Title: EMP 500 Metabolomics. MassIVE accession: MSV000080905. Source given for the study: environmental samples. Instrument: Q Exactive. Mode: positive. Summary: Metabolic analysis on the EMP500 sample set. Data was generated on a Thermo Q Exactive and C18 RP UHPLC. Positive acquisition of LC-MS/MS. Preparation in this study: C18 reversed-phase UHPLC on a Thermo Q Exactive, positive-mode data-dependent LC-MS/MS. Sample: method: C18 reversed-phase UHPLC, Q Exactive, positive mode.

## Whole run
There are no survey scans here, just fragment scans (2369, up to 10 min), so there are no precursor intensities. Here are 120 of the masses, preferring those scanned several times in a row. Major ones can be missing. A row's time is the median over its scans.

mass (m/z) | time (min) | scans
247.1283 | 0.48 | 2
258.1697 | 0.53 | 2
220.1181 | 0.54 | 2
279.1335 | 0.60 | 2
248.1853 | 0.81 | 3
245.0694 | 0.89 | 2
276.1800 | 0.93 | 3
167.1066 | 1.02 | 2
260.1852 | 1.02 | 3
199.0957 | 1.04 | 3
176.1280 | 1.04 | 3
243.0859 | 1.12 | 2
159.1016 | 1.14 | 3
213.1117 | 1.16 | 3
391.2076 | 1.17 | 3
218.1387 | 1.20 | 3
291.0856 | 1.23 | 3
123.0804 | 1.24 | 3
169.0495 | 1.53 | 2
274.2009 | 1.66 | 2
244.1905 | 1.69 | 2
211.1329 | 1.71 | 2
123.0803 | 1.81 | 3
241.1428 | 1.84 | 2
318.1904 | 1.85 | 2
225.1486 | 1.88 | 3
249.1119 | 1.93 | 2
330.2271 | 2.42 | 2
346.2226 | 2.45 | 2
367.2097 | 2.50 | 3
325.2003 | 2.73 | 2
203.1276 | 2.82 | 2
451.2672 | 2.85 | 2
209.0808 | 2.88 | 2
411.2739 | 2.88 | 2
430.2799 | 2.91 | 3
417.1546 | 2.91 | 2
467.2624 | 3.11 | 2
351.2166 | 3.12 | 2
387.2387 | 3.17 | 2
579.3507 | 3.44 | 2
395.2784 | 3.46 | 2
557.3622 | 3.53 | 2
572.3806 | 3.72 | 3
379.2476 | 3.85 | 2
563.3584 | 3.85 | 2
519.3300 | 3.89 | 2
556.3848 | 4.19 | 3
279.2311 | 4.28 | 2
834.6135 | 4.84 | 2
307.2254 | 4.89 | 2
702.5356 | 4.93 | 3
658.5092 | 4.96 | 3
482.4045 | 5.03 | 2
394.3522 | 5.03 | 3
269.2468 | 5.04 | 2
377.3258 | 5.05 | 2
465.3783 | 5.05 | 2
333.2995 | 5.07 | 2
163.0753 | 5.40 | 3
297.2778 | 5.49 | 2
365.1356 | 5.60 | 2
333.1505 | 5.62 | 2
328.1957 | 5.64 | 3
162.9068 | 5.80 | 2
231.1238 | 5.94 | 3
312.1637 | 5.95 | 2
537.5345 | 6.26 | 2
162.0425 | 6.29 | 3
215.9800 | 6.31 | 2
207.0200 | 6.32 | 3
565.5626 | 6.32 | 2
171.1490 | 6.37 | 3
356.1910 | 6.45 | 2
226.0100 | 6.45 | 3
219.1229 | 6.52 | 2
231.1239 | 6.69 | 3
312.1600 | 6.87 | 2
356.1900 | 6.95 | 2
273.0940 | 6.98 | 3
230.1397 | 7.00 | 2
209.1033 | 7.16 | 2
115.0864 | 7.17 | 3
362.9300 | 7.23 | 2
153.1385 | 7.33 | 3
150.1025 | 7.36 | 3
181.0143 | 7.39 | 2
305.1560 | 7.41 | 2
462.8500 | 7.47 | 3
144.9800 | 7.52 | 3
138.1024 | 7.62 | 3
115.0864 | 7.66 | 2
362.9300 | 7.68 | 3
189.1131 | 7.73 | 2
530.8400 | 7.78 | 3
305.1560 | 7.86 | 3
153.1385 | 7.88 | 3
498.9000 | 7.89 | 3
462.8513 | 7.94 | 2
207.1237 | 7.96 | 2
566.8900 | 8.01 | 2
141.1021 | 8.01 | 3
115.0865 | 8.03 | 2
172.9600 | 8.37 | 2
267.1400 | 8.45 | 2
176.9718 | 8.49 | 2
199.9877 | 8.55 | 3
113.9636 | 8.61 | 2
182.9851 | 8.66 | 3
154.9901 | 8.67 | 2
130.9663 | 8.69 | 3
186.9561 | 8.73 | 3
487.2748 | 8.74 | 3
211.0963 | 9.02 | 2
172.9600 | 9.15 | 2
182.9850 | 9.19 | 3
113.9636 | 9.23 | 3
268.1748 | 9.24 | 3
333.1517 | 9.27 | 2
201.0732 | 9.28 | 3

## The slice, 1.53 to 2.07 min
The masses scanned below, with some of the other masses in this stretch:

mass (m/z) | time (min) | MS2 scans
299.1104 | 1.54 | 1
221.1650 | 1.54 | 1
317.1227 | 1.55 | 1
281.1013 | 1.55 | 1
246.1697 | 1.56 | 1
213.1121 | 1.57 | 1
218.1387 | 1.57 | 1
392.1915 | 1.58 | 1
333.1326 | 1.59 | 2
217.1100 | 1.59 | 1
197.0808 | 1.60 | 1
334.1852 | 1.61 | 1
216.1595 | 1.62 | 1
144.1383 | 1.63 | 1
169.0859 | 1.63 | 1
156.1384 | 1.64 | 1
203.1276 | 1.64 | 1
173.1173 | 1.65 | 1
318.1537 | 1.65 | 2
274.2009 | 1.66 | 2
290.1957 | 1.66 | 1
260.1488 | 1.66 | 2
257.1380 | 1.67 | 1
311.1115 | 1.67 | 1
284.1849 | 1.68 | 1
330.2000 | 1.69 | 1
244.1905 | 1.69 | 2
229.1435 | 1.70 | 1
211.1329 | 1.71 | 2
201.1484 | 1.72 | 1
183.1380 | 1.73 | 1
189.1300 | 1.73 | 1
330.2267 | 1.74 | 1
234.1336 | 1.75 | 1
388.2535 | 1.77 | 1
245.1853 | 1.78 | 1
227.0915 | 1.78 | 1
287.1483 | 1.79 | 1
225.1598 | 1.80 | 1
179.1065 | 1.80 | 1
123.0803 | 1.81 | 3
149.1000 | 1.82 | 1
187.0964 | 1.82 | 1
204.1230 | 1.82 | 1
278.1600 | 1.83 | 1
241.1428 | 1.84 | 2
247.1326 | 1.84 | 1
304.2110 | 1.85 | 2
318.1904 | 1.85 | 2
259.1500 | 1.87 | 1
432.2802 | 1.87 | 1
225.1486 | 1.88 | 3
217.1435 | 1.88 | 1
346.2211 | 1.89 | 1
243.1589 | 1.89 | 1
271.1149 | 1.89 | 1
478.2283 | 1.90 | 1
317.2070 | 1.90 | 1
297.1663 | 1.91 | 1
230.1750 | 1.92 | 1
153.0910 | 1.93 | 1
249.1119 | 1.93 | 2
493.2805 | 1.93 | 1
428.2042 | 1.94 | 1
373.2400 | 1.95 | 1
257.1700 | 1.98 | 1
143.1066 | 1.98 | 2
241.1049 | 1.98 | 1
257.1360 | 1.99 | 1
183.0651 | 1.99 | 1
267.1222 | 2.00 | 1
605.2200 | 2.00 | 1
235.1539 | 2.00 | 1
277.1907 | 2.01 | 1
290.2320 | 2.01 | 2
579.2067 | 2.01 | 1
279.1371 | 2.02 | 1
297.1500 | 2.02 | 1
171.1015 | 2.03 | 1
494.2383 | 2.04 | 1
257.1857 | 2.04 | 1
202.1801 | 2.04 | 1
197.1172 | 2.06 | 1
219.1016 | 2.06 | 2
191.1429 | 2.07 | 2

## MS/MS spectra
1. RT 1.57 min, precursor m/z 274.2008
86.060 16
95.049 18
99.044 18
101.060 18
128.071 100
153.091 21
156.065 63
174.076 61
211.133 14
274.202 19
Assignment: Tentative composition C14H28NO4+. A better scan would help confirm this.

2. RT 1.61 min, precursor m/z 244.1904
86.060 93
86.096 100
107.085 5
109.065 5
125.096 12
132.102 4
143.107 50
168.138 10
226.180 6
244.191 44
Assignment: Ion C13H26NO3+, likely [M+H]+ of C13H25NO3; structure open.

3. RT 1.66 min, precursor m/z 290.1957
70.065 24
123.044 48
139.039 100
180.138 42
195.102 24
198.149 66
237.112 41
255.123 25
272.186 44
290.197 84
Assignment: Ion formula C14H28NO5+; adduct and structure open. A better scan would help confirm this.

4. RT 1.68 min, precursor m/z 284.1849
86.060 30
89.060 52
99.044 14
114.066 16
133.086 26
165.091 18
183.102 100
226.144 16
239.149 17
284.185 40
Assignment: Tentative composition C15H26NO4+.

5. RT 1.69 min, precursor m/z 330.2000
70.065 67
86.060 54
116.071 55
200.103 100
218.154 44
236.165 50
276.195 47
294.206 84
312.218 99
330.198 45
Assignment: Fragments with one fitting formula: 116.071 C5H10NO2+, 86.060 C4H8NO+, 70.065 C4H8N+.

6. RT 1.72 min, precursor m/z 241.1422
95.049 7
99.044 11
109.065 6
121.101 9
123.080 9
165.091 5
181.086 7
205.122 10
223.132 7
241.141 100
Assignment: Neutral losses: H2O to 223.132, 2 H2O to 205.122. Fragments with one fitting formula: 123.080 C8H11O+, 121.101 C9H13+, 109.065 C7H9O+, 99.044 C5H7O2+, 95.049 C6H7O+.

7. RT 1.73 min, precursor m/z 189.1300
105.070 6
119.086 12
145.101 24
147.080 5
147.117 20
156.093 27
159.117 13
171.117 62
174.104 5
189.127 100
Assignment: Ion C13H17O+, likely [M+H]+ of C13H16O; structure open.

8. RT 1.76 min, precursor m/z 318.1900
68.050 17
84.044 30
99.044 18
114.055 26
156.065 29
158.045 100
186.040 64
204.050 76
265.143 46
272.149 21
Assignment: Tentative composition C15H28NO6+.

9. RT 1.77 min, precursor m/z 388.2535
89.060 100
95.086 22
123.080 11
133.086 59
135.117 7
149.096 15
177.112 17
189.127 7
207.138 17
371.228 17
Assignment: Assigned ions: 371.228 C16H35O9+, 207.138 C13H19O2+, 177.112 C8H17O4+, 133.086 C6H13O3+, 95.086 C7H11+, 89.060 C4H9O2+. [M+NH4]+ of C16H34O9, probably Octaethylene glycol, OCCOCCOCCOCCOCCOCCOCCOCCO.
Structure candidates for C16H34O9 [M+NH4]+, most likely first: 0.83 Octaethylene glycol, OCCOCCOCCOCCOCCOCCOCCOCCO | 0.17 something else

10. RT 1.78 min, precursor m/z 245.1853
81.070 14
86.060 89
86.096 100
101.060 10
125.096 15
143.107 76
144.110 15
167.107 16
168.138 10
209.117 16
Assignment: Tentative composition C12H25N2O3+. Likely class: Carboxylic acids and derivatives.

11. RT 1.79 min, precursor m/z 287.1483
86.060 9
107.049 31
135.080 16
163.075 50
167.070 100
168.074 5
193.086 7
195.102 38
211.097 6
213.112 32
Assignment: Ion C14H23O6+, likely [M+H]+ of C14H22O6; structure open.
Structure candidates for C14H22O6 [M+H]+, most likely first: 0.14 COc1cc(CCCO)cc(OC)c1OC(CO)CO | 0.86 something else

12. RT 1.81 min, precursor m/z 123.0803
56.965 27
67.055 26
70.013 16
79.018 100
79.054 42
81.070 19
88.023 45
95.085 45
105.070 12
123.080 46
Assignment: Fragment formulas: 95.085 C7H11+, 79.018 C5H3O+. Ion C8H11O+, likely [M+H]+ of C8H10O; structure open.

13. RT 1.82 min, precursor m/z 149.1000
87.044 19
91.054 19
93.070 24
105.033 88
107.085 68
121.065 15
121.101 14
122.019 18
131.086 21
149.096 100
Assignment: No confident match or formula.

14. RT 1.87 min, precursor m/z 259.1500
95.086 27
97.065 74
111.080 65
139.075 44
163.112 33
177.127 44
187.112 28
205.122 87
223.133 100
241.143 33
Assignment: Fragments with one fitting formula: 95.086 C7H11+.

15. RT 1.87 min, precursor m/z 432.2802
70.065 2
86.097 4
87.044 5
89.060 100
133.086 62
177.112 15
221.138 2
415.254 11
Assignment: [M+NH4]+ of C18H38O10, probably Nonaethylene glycol, OCCOCCOCCOCCOCCOCCOCCOCCOCCO.
Structure candidates for C18H38O10 [M+NH4]+, most likely first: 0.88 Nonaethylene glycol, OCCOCCOCCOCCOCCOCCOCCOCCOCCO | 0.12 something else

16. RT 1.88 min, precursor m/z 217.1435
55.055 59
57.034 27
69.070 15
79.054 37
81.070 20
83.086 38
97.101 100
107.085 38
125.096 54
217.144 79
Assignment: Assigned product ions: 125.096 C8H13O+, 97.101 C7H13+, 83.086 C6H11+, 55.055 C4H7+. A weak lead: MG 8:0;O, C11H22O5, [M+H-H2O]+.

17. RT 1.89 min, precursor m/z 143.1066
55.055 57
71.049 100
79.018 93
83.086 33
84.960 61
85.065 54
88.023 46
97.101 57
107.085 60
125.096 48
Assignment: Ion C8H15O2+, likely [M+H]+ of C8H14O2; structure open.

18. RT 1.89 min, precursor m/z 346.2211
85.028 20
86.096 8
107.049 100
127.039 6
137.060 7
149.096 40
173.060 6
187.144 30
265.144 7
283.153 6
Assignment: Ion C17H32NO6+, likely [M+NH4]+ of C17H28O6; structure open. A better scan would help confirm this.

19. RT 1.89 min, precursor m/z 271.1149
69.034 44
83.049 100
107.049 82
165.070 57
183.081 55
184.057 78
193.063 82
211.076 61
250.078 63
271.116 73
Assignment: Fragments with one fitting formula: 107.049 C7H7O+, 83.049 C5H7O+, 69.034 C4H5O+.

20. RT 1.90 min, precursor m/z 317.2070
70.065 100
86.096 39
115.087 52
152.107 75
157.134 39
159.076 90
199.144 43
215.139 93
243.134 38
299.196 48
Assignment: Ion C15H29N2O5+, likely [M+H]+ of C15H28N2O5; structure open.

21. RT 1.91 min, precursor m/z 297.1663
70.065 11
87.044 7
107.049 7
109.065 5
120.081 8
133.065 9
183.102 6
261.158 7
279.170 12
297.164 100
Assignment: Fragments with one fitting formula: 87.044 C4H7O2+, 70.065 C4H8N+.

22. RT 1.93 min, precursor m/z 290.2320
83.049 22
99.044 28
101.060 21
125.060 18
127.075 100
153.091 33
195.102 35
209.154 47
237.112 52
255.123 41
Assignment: Assigned product ions: 209.154 C13H21O2+, 153.091 C9H13O2+, 127.075 C7H11O2+, 99.044 C5H7O2+. Tentative composition C15H32NO4+.

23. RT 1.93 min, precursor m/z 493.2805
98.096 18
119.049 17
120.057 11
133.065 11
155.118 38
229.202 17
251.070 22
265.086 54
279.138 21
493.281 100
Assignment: [M+H]+ of C28H36N4O4; a weak lead is O=C1C2c3cc(ccc3OC2c2ccc(O)cc2)C2CC(O)=NCCCN1CCCCNCCCN2 or something close to it.
Structure candidates for C28H36N4O4 [M+H]+, most likely first: 0.35 O=C1C2c3cc(ccc3OC2c2ccc(O)cc2)C2CC(O)=NCCCN1CCCCNCCCN2 | 0.12 O=C1CC2NCCCNCCCCN(CCCN1)C(=O)C=Cc1ccc(O)c(c1)Oc1ccc2cc1 | 0.11 O=C1CC2NCCCNCCCCN(CCCN1)C(=O)C1c3c(cccc32)OC1c1ccc(O)cc1 | 0.06 O=C1CC2NCCCCNCCCN(CCCN1)C(=O)C1c3cc2ccc3OC1c1ccc(O)cc1 | 0.36 something else

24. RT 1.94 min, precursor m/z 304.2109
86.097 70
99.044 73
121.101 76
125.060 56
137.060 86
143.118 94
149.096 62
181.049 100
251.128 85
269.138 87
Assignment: Tentative composition C15H30NO5+. A better scan would help confirm this.

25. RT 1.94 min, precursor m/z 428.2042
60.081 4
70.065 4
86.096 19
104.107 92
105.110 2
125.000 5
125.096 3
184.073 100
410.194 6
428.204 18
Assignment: Likely the lipid LPC 9:1;O2 (C17H34NO9P, [M+H]+).

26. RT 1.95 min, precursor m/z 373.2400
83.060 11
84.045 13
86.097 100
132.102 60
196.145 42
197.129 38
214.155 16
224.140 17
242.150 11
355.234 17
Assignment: Fragments with one fitting formula: 132.102 C6H14NO2+, 86.097 C5H12N+, 84.045 C4H6NO+, 83.060 C4H7N2+.

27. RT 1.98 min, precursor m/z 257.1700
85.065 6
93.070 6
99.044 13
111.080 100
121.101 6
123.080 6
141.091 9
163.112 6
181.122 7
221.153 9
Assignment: Fragments with one fitting formula: 123.080 C8H11O+, 121.101 C9H13+, 111.080 C7H11O+, 93.070 C7H9+, 85.065 C5H9O+.

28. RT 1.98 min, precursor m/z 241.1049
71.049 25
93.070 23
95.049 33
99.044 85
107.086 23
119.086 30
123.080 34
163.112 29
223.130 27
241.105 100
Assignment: Fragments with one fitting formula: 99.044 C5H7O2+, 71.049 C4H7O+.

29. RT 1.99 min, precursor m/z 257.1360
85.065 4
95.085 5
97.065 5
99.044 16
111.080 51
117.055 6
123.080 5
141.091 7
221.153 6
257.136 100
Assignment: Ion C11H22NaO5+, likely [M+Na]+ of C11H22O5; structure open. This ion alone may not settle the call.

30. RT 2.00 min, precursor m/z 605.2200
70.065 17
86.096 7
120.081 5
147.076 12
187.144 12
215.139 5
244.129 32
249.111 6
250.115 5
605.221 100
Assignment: Fragments with one fitting formula: 147.076 C5H11N2O3+, 120.081 C8H10N+, 86.096 C5H12N+, 70.065 C4H8N+.

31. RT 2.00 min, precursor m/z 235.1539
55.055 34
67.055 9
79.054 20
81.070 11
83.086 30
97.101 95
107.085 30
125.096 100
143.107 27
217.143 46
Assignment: Appears at about the same time as scan 29, and together they fit one molecule, C11H22O5, as [M+Na]+ there and [M+H]+ here. A weak lead: MG 8:0;O, C11H22O5, [M+H]+.

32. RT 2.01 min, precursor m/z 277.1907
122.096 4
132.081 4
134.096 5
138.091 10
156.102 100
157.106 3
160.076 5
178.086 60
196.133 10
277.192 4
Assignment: Peaks explained: 196.133 C11H18NO2+, 178.086 C10H12NO2+, 160.076 C10H10NO+, 156.102 C8H14NO2+, 138.091 C8H12NO+, 134.096 C9H12N+. Formula C16H24N2O2 ([M+H]+), rings plus double bonds: 6. No structure assigned.

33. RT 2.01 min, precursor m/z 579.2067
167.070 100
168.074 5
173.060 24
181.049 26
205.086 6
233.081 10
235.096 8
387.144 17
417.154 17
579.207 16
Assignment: Ion formula C28H35O13+; adduct and structure open. Likely class: Lignan glycosides.
Structure candidates for C28H36O14 [M+H-H2O]+, most likely first: 0.15 COc1cc(C2OCC3(OC4OC(CO)C(O)C(O)C4O)C(c4cc(OC)c(O)c(OC)c4)OCC23)cc(OC)c1O | 0.85 something else

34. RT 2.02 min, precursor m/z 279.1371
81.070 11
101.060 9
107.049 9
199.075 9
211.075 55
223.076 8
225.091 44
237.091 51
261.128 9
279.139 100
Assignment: Fragments: 237.091 C16H13O2+, 225.091 C15H13O2+, 211.075 C14H11O2+. [M+H]+ of C19H18O2; a weak lead is Oc1ccc2cc1Oc1ccc(cc1)CCC=CC=CC2 or something close to it.
Structure candidates for C19H18O2 [M+H]+, most likely first: 0.41 Oc1ccc2cc1Oc1ccc(cc1)CCC=CC=CC2 | 0.03 Oc1ccc2cc1-c1cc(ccc1O)CCC=CC=CC2 | 0.56 something else

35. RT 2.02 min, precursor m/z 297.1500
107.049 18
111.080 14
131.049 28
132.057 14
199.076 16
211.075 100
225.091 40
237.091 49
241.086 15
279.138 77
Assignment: Fragments with one fitting formula: 111.080 C7H11O+, 107.049 C7H7O+.

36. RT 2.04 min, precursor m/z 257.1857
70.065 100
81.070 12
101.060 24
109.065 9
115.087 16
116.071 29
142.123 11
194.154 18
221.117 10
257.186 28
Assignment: Fragments: 194.154 C12H20NO+, 116.071 C5H10NO2+, 101.060 C5H9O2+, 70.065 C4H8N+. Ion formula C13H25N2O3+; adduct and structure open. Likely class: Carboxylic acids and derivatives.

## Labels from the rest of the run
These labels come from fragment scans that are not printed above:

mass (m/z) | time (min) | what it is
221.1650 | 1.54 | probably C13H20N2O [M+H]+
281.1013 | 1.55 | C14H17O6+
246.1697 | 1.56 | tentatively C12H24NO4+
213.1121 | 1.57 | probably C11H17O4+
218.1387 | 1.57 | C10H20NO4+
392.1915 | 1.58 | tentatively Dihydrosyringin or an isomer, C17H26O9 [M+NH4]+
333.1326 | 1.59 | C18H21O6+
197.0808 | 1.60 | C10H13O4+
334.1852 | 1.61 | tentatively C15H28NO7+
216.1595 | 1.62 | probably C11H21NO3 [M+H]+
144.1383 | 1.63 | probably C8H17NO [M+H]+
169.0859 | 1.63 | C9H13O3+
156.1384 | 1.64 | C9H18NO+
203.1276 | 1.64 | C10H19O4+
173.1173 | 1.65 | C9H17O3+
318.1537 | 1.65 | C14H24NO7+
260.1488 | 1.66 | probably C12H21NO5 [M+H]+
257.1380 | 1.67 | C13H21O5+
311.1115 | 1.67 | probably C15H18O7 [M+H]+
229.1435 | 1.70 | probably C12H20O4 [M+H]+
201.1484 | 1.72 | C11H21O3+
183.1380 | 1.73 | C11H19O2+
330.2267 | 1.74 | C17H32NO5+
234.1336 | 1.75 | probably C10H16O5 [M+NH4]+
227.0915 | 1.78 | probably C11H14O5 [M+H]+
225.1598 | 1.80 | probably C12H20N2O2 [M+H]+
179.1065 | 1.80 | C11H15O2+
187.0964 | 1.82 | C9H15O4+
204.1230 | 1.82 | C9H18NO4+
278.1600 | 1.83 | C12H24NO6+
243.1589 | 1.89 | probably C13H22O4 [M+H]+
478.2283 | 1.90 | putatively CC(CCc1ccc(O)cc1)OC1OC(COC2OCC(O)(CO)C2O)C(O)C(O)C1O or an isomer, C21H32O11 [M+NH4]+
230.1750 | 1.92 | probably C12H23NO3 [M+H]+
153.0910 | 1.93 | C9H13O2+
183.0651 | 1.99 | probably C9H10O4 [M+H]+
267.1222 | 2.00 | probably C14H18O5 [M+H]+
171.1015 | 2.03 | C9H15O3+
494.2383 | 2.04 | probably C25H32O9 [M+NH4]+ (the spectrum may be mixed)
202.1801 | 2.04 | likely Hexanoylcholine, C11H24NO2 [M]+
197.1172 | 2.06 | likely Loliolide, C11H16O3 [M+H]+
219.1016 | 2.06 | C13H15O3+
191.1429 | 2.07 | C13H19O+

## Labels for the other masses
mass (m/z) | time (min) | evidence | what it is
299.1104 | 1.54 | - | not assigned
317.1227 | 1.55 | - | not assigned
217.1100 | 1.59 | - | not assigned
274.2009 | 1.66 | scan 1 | tentatively C14H28NO4+
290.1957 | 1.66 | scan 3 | probably C14H28NO5+
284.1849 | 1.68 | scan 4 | tentatively C15H26NO4+
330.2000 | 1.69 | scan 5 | not assigned
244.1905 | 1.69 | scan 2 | probably C13H25NO3 [M+H]+
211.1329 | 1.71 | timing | probably [M+H-H2O]+ of the molecule that gives 229.1435 (C12H20O4)
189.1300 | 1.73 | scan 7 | probably C13H16O [M+H]+
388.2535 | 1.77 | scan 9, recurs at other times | likely Octaethylene glycol, C16H34O9 [M+NH4]+, usually a lab contaminant (perhaps background, or a peak's tail)
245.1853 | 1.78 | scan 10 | tentatively C12H25N2O3+
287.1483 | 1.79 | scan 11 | probably C14H22O6 [M+H]+
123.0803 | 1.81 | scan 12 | probably C8H10O [M+H]+
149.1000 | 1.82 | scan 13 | not assigned
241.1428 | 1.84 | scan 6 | not assigned
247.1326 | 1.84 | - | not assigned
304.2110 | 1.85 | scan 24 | tentatively C15H30NO5+
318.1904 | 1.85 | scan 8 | tentatively C15H28NO6+
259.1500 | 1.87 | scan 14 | not assigned
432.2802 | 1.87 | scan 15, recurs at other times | likely Nonaethylene glycol, C18H38O10 [M+NH4]+, usually a lab contaminant (perhaps background, or a peak's tail)
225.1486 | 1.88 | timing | probably [M+H-H2O]+ of the molecule that gives 243.1589 (C13H22O4)
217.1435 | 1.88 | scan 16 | tentatively MG 8:0;O, C11H22O5 [M+H-H2O]+
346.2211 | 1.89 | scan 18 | probably C17H28O6 [M+NH4]+
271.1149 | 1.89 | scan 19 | not assigned
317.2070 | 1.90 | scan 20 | probably C15H28N2O5 [M+H]+
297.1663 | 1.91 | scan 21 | not assigned
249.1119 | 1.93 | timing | probably [M+H-H2O]+ of the molecule that gives 267.1222 (C14H18O5)
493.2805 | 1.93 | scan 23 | tentatively O=C1C2c3cc(ccc3OC2c2ccc(O)cc2)C2CC(O)=NCCCN1CCCCNCCCN2 or an isomer, C28H36N4O4 [M+H]+
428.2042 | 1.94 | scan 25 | likely LPC 9:1;O2, C17H34NO9P [M+H]+
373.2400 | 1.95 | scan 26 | not assigned
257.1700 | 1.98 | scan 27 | not assigned
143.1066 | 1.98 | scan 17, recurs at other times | probably C8H14O2 [M+H]+ (perhaps background, or a peak's tail)
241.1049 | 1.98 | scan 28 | not assigned
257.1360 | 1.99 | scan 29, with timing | probably [M+Na]+ of the molecule that gives 235.1539 (tentatively MG 8:0;O)
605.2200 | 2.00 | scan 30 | not assigned
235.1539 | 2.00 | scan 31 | tentatively MG 8:0;O, C11H22O5 [M+H]+
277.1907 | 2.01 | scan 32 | probably C16H24N2O2 [M+H]+
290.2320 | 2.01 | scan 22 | tentatively C15H32NO4+
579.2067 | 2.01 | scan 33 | C28H35O13+
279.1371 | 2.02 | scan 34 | tentatively Oc1ccc2cc1Oc1ccc(cc1)CCC=CC=CC2 or an isomer, C19H18O2 [M+H]+
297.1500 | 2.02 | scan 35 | not assigned
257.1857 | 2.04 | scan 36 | C13H25N2O3+

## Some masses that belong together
- At 1.70 min, 2 masses probably come from one molecule, C12H20O4: 229.1435 [M+H]+ and 211.1329 [M+H-H2O]+.
- At 1.89 min, 2 masses probably come from one molecule, C13H22O4: 243.1589 [M+H]+ and 225.1486 [M+H-H2O]+.
- At 2.00 min, 2 masses probably come from one molecule, C14H18O5: 267.1222 [M+H]+ and 249.1119 [M+H-H2O]+.
- At 2.00 min, 2 masses probably come from one molecule, tentatively MG 8:0;O (C11H22O5): 235.1539 [M+H]+ and 257.1360 [M+Na]+.